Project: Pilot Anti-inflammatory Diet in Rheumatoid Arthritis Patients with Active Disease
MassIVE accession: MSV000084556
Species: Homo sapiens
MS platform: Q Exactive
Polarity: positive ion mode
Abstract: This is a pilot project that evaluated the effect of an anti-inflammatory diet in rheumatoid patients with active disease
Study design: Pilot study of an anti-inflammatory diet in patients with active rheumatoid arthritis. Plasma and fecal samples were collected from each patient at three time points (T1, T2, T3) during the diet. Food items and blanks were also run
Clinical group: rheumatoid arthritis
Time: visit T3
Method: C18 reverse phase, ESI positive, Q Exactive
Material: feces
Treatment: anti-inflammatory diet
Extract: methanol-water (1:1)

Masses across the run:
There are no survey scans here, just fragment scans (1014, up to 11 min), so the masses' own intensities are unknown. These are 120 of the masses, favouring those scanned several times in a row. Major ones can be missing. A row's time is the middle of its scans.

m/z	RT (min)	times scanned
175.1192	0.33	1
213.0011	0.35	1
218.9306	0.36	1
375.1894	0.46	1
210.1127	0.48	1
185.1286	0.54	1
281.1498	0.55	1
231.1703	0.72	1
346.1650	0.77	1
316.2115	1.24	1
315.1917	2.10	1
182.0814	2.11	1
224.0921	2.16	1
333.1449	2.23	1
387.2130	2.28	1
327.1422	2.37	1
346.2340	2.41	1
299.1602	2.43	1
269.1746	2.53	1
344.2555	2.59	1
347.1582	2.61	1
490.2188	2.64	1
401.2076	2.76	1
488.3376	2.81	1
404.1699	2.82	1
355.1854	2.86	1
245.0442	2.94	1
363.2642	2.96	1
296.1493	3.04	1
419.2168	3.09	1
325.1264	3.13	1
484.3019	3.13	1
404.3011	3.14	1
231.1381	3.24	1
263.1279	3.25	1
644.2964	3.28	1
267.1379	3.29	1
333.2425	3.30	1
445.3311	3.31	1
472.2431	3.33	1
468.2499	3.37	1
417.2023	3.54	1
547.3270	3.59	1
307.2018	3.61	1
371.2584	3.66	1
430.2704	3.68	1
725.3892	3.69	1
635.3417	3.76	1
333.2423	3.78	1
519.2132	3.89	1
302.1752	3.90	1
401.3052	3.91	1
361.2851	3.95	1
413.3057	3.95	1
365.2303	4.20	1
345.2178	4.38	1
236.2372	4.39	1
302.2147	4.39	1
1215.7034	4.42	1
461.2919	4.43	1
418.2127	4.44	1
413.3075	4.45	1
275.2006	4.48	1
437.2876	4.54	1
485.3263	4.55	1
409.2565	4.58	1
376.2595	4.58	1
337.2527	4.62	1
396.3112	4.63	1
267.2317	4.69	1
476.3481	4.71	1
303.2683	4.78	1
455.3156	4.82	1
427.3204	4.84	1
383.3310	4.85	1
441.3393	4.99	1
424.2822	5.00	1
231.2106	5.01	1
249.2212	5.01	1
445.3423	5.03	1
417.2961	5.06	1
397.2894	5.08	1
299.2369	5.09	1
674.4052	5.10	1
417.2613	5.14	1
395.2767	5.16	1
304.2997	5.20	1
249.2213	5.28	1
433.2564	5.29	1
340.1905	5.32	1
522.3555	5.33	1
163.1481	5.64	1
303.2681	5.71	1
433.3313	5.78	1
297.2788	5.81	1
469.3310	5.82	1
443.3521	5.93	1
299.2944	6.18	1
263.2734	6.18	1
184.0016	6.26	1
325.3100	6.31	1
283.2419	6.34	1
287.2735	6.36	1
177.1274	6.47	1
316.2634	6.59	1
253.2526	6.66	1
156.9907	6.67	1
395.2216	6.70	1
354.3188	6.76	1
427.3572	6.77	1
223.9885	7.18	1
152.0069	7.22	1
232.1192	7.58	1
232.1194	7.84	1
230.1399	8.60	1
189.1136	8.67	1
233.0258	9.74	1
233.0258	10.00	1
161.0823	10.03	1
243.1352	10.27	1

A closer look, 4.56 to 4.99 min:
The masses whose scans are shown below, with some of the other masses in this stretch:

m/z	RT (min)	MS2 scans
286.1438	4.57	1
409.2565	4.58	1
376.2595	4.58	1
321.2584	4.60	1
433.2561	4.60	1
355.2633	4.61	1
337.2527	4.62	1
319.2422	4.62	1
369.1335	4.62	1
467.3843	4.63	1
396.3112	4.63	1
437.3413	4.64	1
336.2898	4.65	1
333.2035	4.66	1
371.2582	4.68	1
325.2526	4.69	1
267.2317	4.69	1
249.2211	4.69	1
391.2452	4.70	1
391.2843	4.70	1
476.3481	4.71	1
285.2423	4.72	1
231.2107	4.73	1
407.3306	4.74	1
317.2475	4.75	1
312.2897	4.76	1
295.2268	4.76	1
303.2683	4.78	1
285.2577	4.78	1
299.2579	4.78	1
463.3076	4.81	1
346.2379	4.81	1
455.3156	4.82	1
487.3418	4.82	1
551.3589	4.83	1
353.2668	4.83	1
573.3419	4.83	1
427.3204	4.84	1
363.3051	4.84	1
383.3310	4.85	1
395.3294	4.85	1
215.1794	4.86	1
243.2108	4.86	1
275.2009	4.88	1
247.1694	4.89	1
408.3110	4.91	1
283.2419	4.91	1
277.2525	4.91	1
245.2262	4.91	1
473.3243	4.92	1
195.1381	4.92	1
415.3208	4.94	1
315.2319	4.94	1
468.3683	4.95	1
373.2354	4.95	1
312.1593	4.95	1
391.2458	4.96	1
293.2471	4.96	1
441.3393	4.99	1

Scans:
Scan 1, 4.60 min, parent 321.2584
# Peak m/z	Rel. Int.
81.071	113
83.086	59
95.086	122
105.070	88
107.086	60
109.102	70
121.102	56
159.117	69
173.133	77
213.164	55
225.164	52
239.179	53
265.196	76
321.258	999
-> Ion formula probably C24H33+.
Fragment ions:
  81.071 C6H9+
  83.086 C6H11+
  95.086 C7H11+
  105.070 C8H9+
  107.086 C8H11+
  109.102 C8H13+
  121.102 C9H13+
  159.117 C12H15+
  173.133 C13H17+
  213.164 C16H21+
  225.164 C17H21+ (C7H12 lost)
  239.179 C18H23+ (C6H10 lost)
  265.196 C20H25+ (C4H8 lost)
  321.258 C24H33+ precursor

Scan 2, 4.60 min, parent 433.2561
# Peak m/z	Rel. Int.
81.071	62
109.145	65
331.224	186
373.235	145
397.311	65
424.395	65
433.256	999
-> Ion C23H38NaO6+, likely [M+Na]+ of C23H38O6; structure open.

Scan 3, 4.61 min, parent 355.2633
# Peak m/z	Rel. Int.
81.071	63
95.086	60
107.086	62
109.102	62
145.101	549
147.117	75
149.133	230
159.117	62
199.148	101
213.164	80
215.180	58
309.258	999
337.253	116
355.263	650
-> Ion formula C24H35O2+; adduct and structure open. Class: Steroids and steroid derivatives.
Fragment ions:
  81.071 C6H9+
  95.086 C7H11+
  107.086 C8H11+
  109.102 C8H13+
  145.101 C11H13+
  147.117 C11H15+
  149.133 C11H17+
  159.117 C12H15+
  199.148 C15H19+
  213.164 C16H21+
  215.180 C16H23+
  309.258 C23H33+ (CH2O2 lost)
  337.253 C24H33O+ (H2O lost)
  355.263 C24H35O2+ precursor

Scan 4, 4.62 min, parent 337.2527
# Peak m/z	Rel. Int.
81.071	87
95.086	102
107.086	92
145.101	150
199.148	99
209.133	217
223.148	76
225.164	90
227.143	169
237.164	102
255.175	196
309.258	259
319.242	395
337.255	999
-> Ion formula C24H33O+; adduct and structure open.
Fragment ions:
  81.071 C6H9+
  95.086 C7H11+
  107.086 C8H11+
  145.101 C11H13+
  199.148 C15H19+
  209.133 C16H17+
  223.148 C17H19+
  225.164 C17H21+
  227.143 C16H19O+
  237.164 C18H21+
  255.175 C18H23O+ (C6H10 lost)
  309.258 C23H33+ (CO lost)
  319.242 C24H31+ (H2O lost)
  337.255 C24H33O+ precursor

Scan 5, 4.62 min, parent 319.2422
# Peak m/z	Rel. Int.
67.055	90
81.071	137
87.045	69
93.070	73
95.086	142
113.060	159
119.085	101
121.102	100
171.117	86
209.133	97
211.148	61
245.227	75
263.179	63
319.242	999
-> Ion formula probably C24H31+. This ion alone may not settle the call.
Fragment ions:
  67.055 C5H7+
  81.071 C6H9+
  93.070 C7H9+
  95.086 C7H11+
  119.085 C9H11+
  121.102 C9H13+
  171.117 C13H15+
  209.133 C16H17+
  319.242 C24H31+ precursor

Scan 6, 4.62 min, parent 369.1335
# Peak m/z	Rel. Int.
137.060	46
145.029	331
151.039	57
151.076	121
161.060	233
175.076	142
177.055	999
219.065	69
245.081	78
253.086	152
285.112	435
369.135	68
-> [M+H]+, C21H20O6, COc1cc(C=CC(=O)CC(=O)C=Cc2ccc(O)c(OC)c2)ccc1O, curcumin [level 2] The isomer COc1ccc(C=CC(=O)CC(=O)C=Cc2cccc(O)c2OC)cc1O fits about as well. (Phenylpropanoids and polyketides / Diarylheptanoids).
Fragment ions:
  137.060 C8H9O2+
  145.029 C9H5O2+
  151.039 C8H7O3+
  151.076 C9H11O2+
  161.060 C10H9O2+
  175.076 C11H11O2+
  177.055 C10H9O3+
  219.065 C12H11O4+
  245.081 C14H13O4+
  253.086 C16H13O3+
  285.112 C17H17O4+ (C4H4O2 lost)
  369.135 C21H21O6+ precursor

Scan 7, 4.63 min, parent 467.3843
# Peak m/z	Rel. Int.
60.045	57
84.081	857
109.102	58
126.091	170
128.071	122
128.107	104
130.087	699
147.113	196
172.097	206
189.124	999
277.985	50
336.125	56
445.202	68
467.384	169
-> Ion C27H51N2O4+, likely [M+H]+ of C27H50N2O4; structure open. Class: Carboxylic acids and derivatives.
Fragment ions:
  60.045 C2H6NO+
  84.081 C5H10N+
  109.102 C8H13+
  126.091 C7H12NO+
  128.071 C6H10NO2+
  128.107 C7H14NO+
  130.087 C6H12NO2+
  147.113 C6H15N2O2+
  172.097 C8H14NO3+
  189.124 C8H17N2O3+
  467.384 C27H51N2O4+ precursor

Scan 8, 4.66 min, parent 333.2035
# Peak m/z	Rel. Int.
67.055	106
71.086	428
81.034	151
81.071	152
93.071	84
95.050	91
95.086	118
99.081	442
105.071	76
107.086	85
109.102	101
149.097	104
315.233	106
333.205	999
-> Ion formula probably C18H30NaO4+. This spectrum alone may not be enough to confirm it.
Fragment ions:
  67.055 C5H7+
  71.086 C5H11+
  81.034 C5H5O+
  81.071 C6H9+
  93.071 C7H9+
  95.050 C6H7O+
  95.086 C7H11+
  99.081 C6H11O+
  105.071 C8H9+
  107.086 C8H11+
  109.102 C8H13+
  149.097 C10H13O+
  333.205 C18H30NaO4+ precursor

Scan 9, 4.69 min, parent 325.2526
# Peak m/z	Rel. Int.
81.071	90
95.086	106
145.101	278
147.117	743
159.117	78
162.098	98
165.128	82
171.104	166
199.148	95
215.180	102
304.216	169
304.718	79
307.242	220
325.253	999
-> Ion formula C23H33O+; adduct and structure open. A better scan would help confirm this.
Fragment ions:
  81.071 C6H9+
  95.086 C7H11+
  145.101 C11H13+
  147.117 C11H15+
  159.117 C12H15+
  165.128 C11H17O+
  199.148 C15H19+
  215.180 C16H23+
  325.253 C23H33O+ precursor

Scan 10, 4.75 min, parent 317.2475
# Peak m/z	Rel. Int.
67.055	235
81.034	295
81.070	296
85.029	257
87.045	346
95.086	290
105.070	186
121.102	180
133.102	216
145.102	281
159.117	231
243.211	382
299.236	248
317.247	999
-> Ion formula C21H33O2+; adduct and structure open.
Structure candidates for C21H32O2 [M+H]+, most likely first:
  5beta-pregnan-3,20-dione, CC(=O)C1CCC2C3CCC4CC(=O)CCC4(C)C3CCC12C 0.06
  pregn-20-yne-3,17-diol, (3alpha,5beta,17alpha)-, C#CC1(O)CCC2C3CCC4CC(O)CCC4(C)C3CCC21C 0.05
  none of these 0.89
Fragment ions:
  67.055 C5H7+
  81.034 C5H5O+
  81.070 C6H9+
  85.029 C4H5O2+
  87.045 C4H7O2+
  95.086 C7H11+
  105.070 C8H9+
  121.102 C9H13+
  133.102 C10H13+
  145.102 C11H13+
  159.117 C12H15+
  243.211 C18H27+ (C3H6O2 lost)
  317.247 C21H33O2+ precursor

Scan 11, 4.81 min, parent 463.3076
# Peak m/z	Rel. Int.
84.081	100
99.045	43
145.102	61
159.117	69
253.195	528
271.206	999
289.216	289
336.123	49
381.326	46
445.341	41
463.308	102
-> Ion C27H43O6+, likely [M+H]+ of C27H42O6; structure open.
Fragment ions:
  99.045 C5H7O2+
  145.102 C11H13+
  159.117 C12H15+
  253.195 C19H25+
  271.206 C19H27O+
  289.216 C19H29O2+
  463.308 C27H43O6+ precursor

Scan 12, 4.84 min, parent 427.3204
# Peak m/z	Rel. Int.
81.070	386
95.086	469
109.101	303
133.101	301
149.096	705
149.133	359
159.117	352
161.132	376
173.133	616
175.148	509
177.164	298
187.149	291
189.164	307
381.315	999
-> Ion formula C28H43O3+; adduct and structure open.
Fragment ions:
  81.070 C6H9+
  95.086 C7H11+
  109.101 C8H13+
  133.101 C10H13+
  149.096 C10H13O+
  149.133 C11H17+
  159.117 C12H15+
  161.132 C12H17+
  173.133 C13H17+
  175.148 C13H19+
  177.164 C13H21+
  187.149 C14H19+
  189.164 C14H21+

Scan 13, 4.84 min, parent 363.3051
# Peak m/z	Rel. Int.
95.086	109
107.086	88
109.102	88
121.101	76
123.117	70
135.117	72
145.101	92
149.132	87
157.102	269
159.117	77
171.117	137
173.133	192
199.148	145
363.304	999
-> Ion formula probably C27H39+. This ion alone may not settle the call.
Fragment ions:
  95.086 C7H11+
  107.086 C8H11+
  109.102 C8H13+
  121.101 C9H13+
  123.117 C9H15+
  135.117 C10H15+
  145.101 C11H13+
  149.132 C11H17+
  157.102 C12H13+
  159.117 C12H15+
  171.117 C13H15+
  173.133 C13H17+
  199.148 C15H19+
  363.304 C27H39+ precursor

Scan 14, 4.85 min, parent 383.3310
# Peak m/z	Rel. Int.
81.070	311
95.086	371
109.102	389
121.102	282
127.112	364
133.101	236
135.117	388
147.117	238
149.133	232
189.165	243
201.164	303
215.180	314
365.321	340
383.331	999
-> Ion formula C27H43O+; adduct and structure open.
Fragment ions:
  81.070 C6H9+
  95.086 C7H11+
  109.102 C8H13+
  121.102 C9H13+
  127.112 C8H15O+
  133.101 C10H13+
  135.117 C10H15+
  147.117 C11H15+
  149.133 C11H17+
  189.165 C14H21+
  201.164 C15H21+
  215.180 C16H23+
  365.321 C27H41+ (H2O lost)
  383.331 C27H43O+ precursor

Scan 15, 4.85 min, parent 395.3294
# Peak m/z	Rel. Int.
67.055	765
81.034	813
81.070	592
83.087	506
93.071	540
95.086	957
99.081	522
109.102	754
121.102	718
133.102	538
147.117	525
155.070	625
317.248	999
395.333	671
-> By mass alone: 147.117 C11H15+, 133.102 C10H13+, 121.102 C9H13+, 109.102 C8H13+, 99.081 C6H11O+, 95.086 C7H11+, 93.071 C7H9+, 81.070 C6H9+, 81.034 C5H5O+.

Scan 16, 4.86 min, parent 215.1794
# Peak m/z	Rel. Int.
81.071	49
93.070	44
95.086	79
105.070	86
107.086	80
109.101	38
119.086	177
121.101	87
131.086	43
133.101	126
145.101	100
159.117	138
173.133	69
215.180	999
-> Ion formula C16H23+; adduct and structure open.
Fragment ions:
  81.071 C6H9+
  93.070 C7H9+
  95.086 C7H11+
  105.070 C8H9+
  107.086 C8H11+
  109.101 C8H13+
  119.086 C9H11+ (C7H12 lost)
  121.101 C9H13+ (C7H10 lost)
  131.086 C10H11+ (C6H12 lost)
  133.101 C10H13+ (C6H10 lost)
  145.101 C11H13+ (C5H10 lost)
  159.117 C12H15+ (C4H8 lost)
  173.133 C13H17+ (C3H6 lost)
  215.180 C16H23+ precursor

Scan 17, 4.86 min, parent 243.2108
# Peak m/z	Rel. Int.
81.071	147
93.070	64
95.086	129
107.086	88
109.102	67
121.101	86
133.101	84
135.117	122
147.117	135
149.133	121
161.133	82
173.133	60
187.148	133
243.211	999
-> Ion formula C18H27+; adduct and structure open.
Fragment ions:
  81.071 C6H9+
  93.070 C7H9+
  95.086 C7H11+
  107.086 C8H11+
  109.102 C8H13+
  121.101 C9H13+
  133.101 C10H13+
  135.117 C10H15+
  147.117 C11H15+ (C7H12 lost)
  149.133 C11H17+ (C7H10 lost)
  161.133 C12H17+ (C6H10 lost)
  173.133 C13H17+ (C5H10 lost)
  187.148 C14H19+ (C4H8 lost)
  243.211 C18H27+ precursor

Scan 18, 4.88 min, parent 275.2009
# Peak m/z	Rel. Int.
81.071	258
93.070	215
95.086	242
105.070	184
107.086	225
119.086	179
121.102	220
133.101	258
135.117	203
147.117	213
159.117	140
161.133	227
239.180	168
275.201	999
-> Ion formula C18H27O2+; adduct and structure open. Class: Fatty Acyls.
Fragment ions:
  81.071 C6H9+
  93.070 C7H9+
  95.086 C7H11+
  105.070 C8H9+
  107.086 C8H11+
  119.086 C9H11+
  121.102 C9H13+
  133.101 C10H13+
  135.117 C10H15+
  147.117 C11H15+
  159.117 C12H15+
  161.133 C12H17+
  239.180 C18H23+ (2 H2O lost)
  275.201 C18H27O2+ precursor

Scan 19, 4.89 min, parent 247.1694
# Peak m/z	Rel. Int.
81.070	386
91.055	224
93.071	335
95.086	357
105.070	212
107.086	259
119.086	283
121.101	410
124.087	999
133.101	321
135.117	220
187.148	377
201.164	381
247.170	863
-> Ion formula C16H23O2+; adduct and structure open. Possibly formed in the source.
Fragment ions:
  81.070 C6H9+
  91.055 C7H7+
  93.071 C7H9+
  95.086 C7H11+
  105.070 C8H9+
  107.086 C8H11+
  119.086 C9H11+
  121.101 C9H13+
  133.101 C10H13+
  135.117 C10H15+
  187.148 C14H19+ (C2H4O2 lost)
  201.164 C15H21+ (CH2O2 lost)
  247.170 C16H23O2+ precursor

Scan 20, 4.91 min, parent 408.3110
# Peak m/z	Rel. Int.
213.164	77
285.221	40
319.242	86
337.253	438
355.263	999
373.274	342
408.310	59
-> Ion formula C24H42NO4+; adduct and structure open. Class: Steroids and steroid derivatives.
Fragment ions:
  213.164 C16H21+
  319.242 C24H31+
  337.253 C24H33O+
  355.263 C24H35O2+ (2 H2O + NH3 lost)
  373.274 C24H37O3+ (H2O + NH3 lost)
  408.310 C24H42NO4+ precursor

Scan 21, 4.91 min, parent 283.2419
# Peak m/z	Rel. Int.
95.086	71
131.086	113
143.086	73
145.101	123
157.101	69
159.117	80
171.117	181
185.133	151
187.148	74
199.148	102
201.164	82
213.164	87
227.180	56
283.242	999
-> Ion formula C21H31+; adduct and structure open.
Fragment ions:
  95.086 C7H11+
  131.086 C10H11+
  143.086 C11H11+
  145.101 C11H13+
  157.101 C12H13+
  159.117 C12H15+
  171.117 C13H15+
  185.133 C14H17+ (C7H14 lost)
  187.148 C14H19+ (C7H12 lost)
  199.148 C15H19+ (C6H12 lost)
  201.164 C15H21+ (C6H10 lost)
  213.164 C16H21+ (C5H10 lost)
  227.180 C17H23+ (C4H8 lost)
  283.242 C21H31+ precursor

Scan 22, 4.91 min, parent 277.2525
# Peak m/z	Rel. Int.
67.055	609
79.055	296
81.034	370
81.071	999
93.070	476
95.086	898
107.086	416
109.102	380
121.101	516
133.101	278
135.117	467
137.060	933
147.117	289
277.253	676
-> Ion formula C19H33O+; adduct and structure open.
Structure candidates for C19H32O [M+H]+, most likely first:
  5alpha-Androstan-3beta-ol, CC12CCCC1C1CCC3CC(O)CCC3(C)C1CC2 0.11
  none of these 0.89
Fragment ions:
  67.055 C5H7+
  79.055 C6H7+
  81.034 C5H5O+
  81.071 C6H9+
  93.070 C7H9+
  95.086 C7H11+
  107.086 C8H11+
  109.102 C8H13+
  121.101 C9H13+
  133.101 C10H13+
  135.117 C10H15+
  147.117 C11H15+
  277.253 C19H33O+ precursor

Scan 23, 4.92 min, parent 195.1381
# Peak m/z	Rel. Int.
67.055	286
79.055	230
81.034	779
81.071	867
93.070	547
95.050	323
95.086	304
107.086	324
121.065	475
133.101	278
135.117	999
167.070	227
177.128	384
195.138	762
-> Ion formula C12H19O2+; adduct and structure open.
Fragment ions:
  67.055 C5H7+
  79.055 C6H7+
  81.034 C5H5O+
  81.071 C6H9+
  93.070 C7H9+
  95.050 C6H7O+
  95.086 C7H11+
  107.086 C8H11+ (C4H8O2 lost)
  121.065 C8H9O+ (C4H10O lost)
  133.101 C10H13+ (C2H6O2 lost)
  135.117 C10H15+ (C2H4O2 lost)
  177.128 C12H17O+ (H2O lost)
  195.138 C12H19O2+ precursor

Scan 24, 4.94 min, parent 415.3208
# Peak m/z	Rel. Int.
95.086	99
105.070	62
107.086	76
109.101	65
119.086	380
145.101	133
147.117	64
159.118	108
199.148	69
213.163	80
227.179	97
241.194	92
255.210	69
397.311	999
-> Ion formula C27H43O3+; adduct and structure open. Class: Steroids and steroid derivatives.
Fragment ions:
  95.086 C7H11+
  105.070 C8H9+
  107.086 C8H11+
  109.101 C8H13+
  119.086 C9H11+
  145.101 C11H13+
  147.117 C11H15+
  159.118 C12H15+
  199.148 C15H19+
  213.163 C16H21+
  227.179 C17H23+
  397.311 C27H41O2+ (H2O lost)

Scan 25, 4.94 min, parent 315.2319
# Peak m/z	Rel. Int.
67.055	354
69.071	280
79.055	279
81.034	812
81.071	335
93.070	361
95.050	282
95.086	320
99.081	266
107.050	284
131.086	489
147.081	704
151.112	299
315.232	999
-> Ion formula C21H31O2+; adduct and structure open.
Fragment ions:
  67.055 C5H7+
  69.071 C5H9+
  79.055 C6H7+
  81.034 C5H5O+
  81.071 C6H9+
  93.070 C7H9+
  95.050 C6H7O+
  95.086 C7H11+
  99.081 C6H11O+
  107.050 C7H7O+
  131.086 C10H11+
  147.081 C10H11O+
  151.112 C10H15O+
  315.232 C21H31O2+ precursor

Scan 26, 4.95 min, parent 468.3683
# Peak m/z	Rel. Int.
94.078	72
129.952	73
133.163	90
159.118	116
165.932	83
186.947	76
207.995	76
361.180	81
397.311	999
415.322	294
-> Likely trihydroxycholestanoic acid, CC(CCCC(C)C1CCC2C3C(O)CC4CC(O)CCC4(C)C3CC(O)C12C)C(=O)O or a close isomer (C27H46O5, [M+NH4]+). Class: Steroids and steroid derivatives.
Structure candidates for C27H46O5 [M+NH4]+, most likely first:
  trihydroxycholestanoic acid, CC(CCCC(C)C1CCC2C3C(O)CC4CC(O)CCC4(C)C3CC(O)C12C)C(=O)O 0.42
  CCC1C(O)C2C(CC(O)C3(C)C(C(C)CC(C)C(=O)O)CCC23)C2(C)CCC(O)CC12 0.09
  3alpha,7alpha,24-trihydroxy-5beta-cholestan-26-oic acid, CC(CCC(O)C(C)C(=O)O)C1CCC2C3C(O)CC4CC(O)CCC4(C)C3CCC12C 0.06
  1beta,3alpha,7alpha-trihydroxy-5beta-cholestan-26-oic acid, CC(CCCC(C)C1CCC2C3C(O)CC4CC(O)CC(O)C4(C)C3CCC12C)C(=O)O 0.05
  CCCC1C(O)C2C(CC(O)C3(C)C(C(C)CCC(=O)O)CCC23)C2(C)CCC(O)CC12 0.05
  none of these 0.33
Fragment ions:
  159.118 C12H15+
  397.311 C27H41O2+
  415.322 C27H43O3+ (2 H2O + NH3 lost)

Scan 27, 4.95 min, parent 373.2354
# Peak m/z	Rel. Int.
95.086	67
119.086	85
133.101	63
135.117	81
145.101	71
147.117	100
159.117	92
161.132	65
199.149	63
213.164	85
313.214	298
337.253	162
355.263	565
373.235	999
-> Ion formula C21H34NaO4+; adduct and structure open. This ion alone may not settle the call.
Fragment ions:
  95.086 C7H11+
  119.086 C9H11+
  133.101 C10H13+
  135.117 C10H15+
  145.101 C11H13+
  147.117 C11H15+
  159.117 C12H15+
  161.132 C12H17+
  199.149 C15H19+
  213.164 C16H21+
  313.214 C19H30NaO2+ (C2H4O2 lost)
  373.235 C21H34NaO4+ precursor

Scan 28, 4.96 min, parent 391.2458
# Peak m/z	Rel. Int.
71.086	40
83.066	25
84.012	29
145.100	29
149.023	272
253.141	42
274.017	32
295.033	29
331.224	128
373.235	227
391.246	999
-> Ion C21H36NaO5+, likely [M+Na]+ of C21H36O5; structure open.
Structure candidates for C21H36O5 [M+Na]+, most likely first:
  Carboprost, CCCCCC(C)(O)C=CC1C(O)CC(O)C1CC=CCCCC(=O)O 0.17
  none of these 0.83
Fragment ions:
  71.086 C5H11+
  149.023 C8H5O3+
  253.141 C12H22NaO4+
  331.224 C19H32NaO3+ (C2H4O2 lost)
  391.246 C21H36NaO5+ precursor

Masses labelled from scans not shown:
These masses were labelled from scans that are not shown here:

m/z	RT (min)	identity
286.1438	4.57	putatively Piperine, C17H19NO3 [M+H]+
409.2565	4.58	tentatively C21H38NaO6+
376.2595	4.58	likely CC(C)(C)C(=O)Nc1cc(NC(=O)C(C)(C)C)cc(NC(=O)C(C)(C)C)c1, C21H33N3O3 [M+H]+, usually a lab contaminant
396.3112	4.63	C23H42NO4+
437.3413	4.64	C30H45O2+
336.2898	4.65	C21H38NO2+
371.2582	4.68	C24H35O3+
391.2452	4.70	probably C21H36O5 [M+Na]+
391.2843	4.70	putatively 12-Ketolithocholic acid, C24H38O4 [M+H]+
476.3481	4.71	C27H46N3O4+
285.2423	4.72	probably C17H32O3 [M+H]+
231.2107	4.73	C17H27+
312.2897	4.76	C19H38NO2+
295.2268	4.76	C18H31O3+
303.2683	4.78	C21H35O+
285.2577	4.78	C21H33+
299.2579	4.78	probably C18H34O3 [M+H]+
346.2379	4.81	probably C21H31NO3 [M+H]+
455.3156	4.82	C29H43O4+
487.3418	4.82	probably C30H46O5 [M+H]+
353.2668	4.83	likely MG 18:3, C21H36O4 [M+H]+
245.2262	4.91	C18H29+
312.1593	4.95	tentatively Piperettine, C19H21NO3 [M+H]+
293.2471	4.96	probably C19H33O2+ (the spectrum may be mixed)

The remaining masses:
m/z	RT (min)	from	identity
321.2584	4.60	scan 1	tentatively C24H33+
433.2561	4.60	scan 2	probably C23H38O6 [M+Na]+
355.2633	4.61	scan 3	C24H35O2+
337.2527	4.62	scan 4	C24H33O+
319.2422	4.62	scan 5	tentatively C24H31+
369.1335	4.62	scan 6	putatively curcumin or an isomer, C21H20O6 [M+H]+
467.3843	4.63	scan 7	probably C27H50N2O4 [M+H]+
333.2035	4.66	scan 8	tentatively C18H30NaO4+
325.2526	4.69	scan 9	probably C23H33O+
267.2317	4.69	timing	probably [M+H-H2O]+ of the molecule that gives 285.2423 (C17H32O3)
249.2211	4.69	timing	probably [M+H-2H2O]+ of the molecule that gives 285.2423 (C17H32O3)
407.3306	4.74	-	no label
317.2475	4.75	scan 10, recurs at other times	C21H33O2+ (perhaps background, or a peak's tail)
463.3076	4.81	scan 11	probably C27H42O6 [M+H]+
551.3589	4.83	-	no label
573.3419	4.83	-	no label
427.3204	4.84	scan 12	C28H43O3+
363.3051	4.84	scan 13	tentatively C27H39+
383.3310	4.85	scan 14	C27H43O+
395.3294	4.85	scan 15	no label
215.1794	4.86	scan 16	C16H23+
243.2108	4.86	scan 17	C18H27+
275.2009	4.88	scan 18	C18H27O2+
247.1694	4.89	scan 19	C16H23O2+
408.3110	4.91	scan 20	C24H42NO4+
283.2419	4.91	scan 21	C21H31+
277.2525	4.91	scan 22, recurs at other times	C19H33O+ (perhaps background, or a peak's tail)
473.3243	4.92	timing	probably [M+Na]+ of the molecule that gives 468.3683 (likely trihydroxycholestanoic acid or an isomer)
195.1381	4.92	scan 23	C12H19O2+
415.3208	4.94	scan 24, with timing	probably [M+H-2H2O]+ of the molecule that gives 468.3683 (likely trihydroxycholestanoic acid or an isomer)
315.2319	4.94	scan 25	C21H31O2+
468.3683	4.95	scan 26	likely trihydroxycholestanoic acid or an isomer, C27H46O5 [M+NH4]+
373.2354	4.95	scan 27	probably C21H34NaO4+
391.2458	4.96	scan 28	probably C21H36O5 [M+Na]+
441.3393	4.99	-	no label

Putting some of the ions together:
- At 4.72 min, 3 masses probably come from one molecule, C17H32O3: 285.2423 [M+H]+, 267.2317 [M+H-H2O]+ and 249.2211 [M+H-2H2O]+.
- At 4.95 min, 3 masses probably come from one molecule, likely trihydroxycholestanoic acid or an isomer (C27H46O5): 468.3683 [M+NH4]+, 473.3243 [M+Na]+ and 415.3208 [M+H-2H2O]+.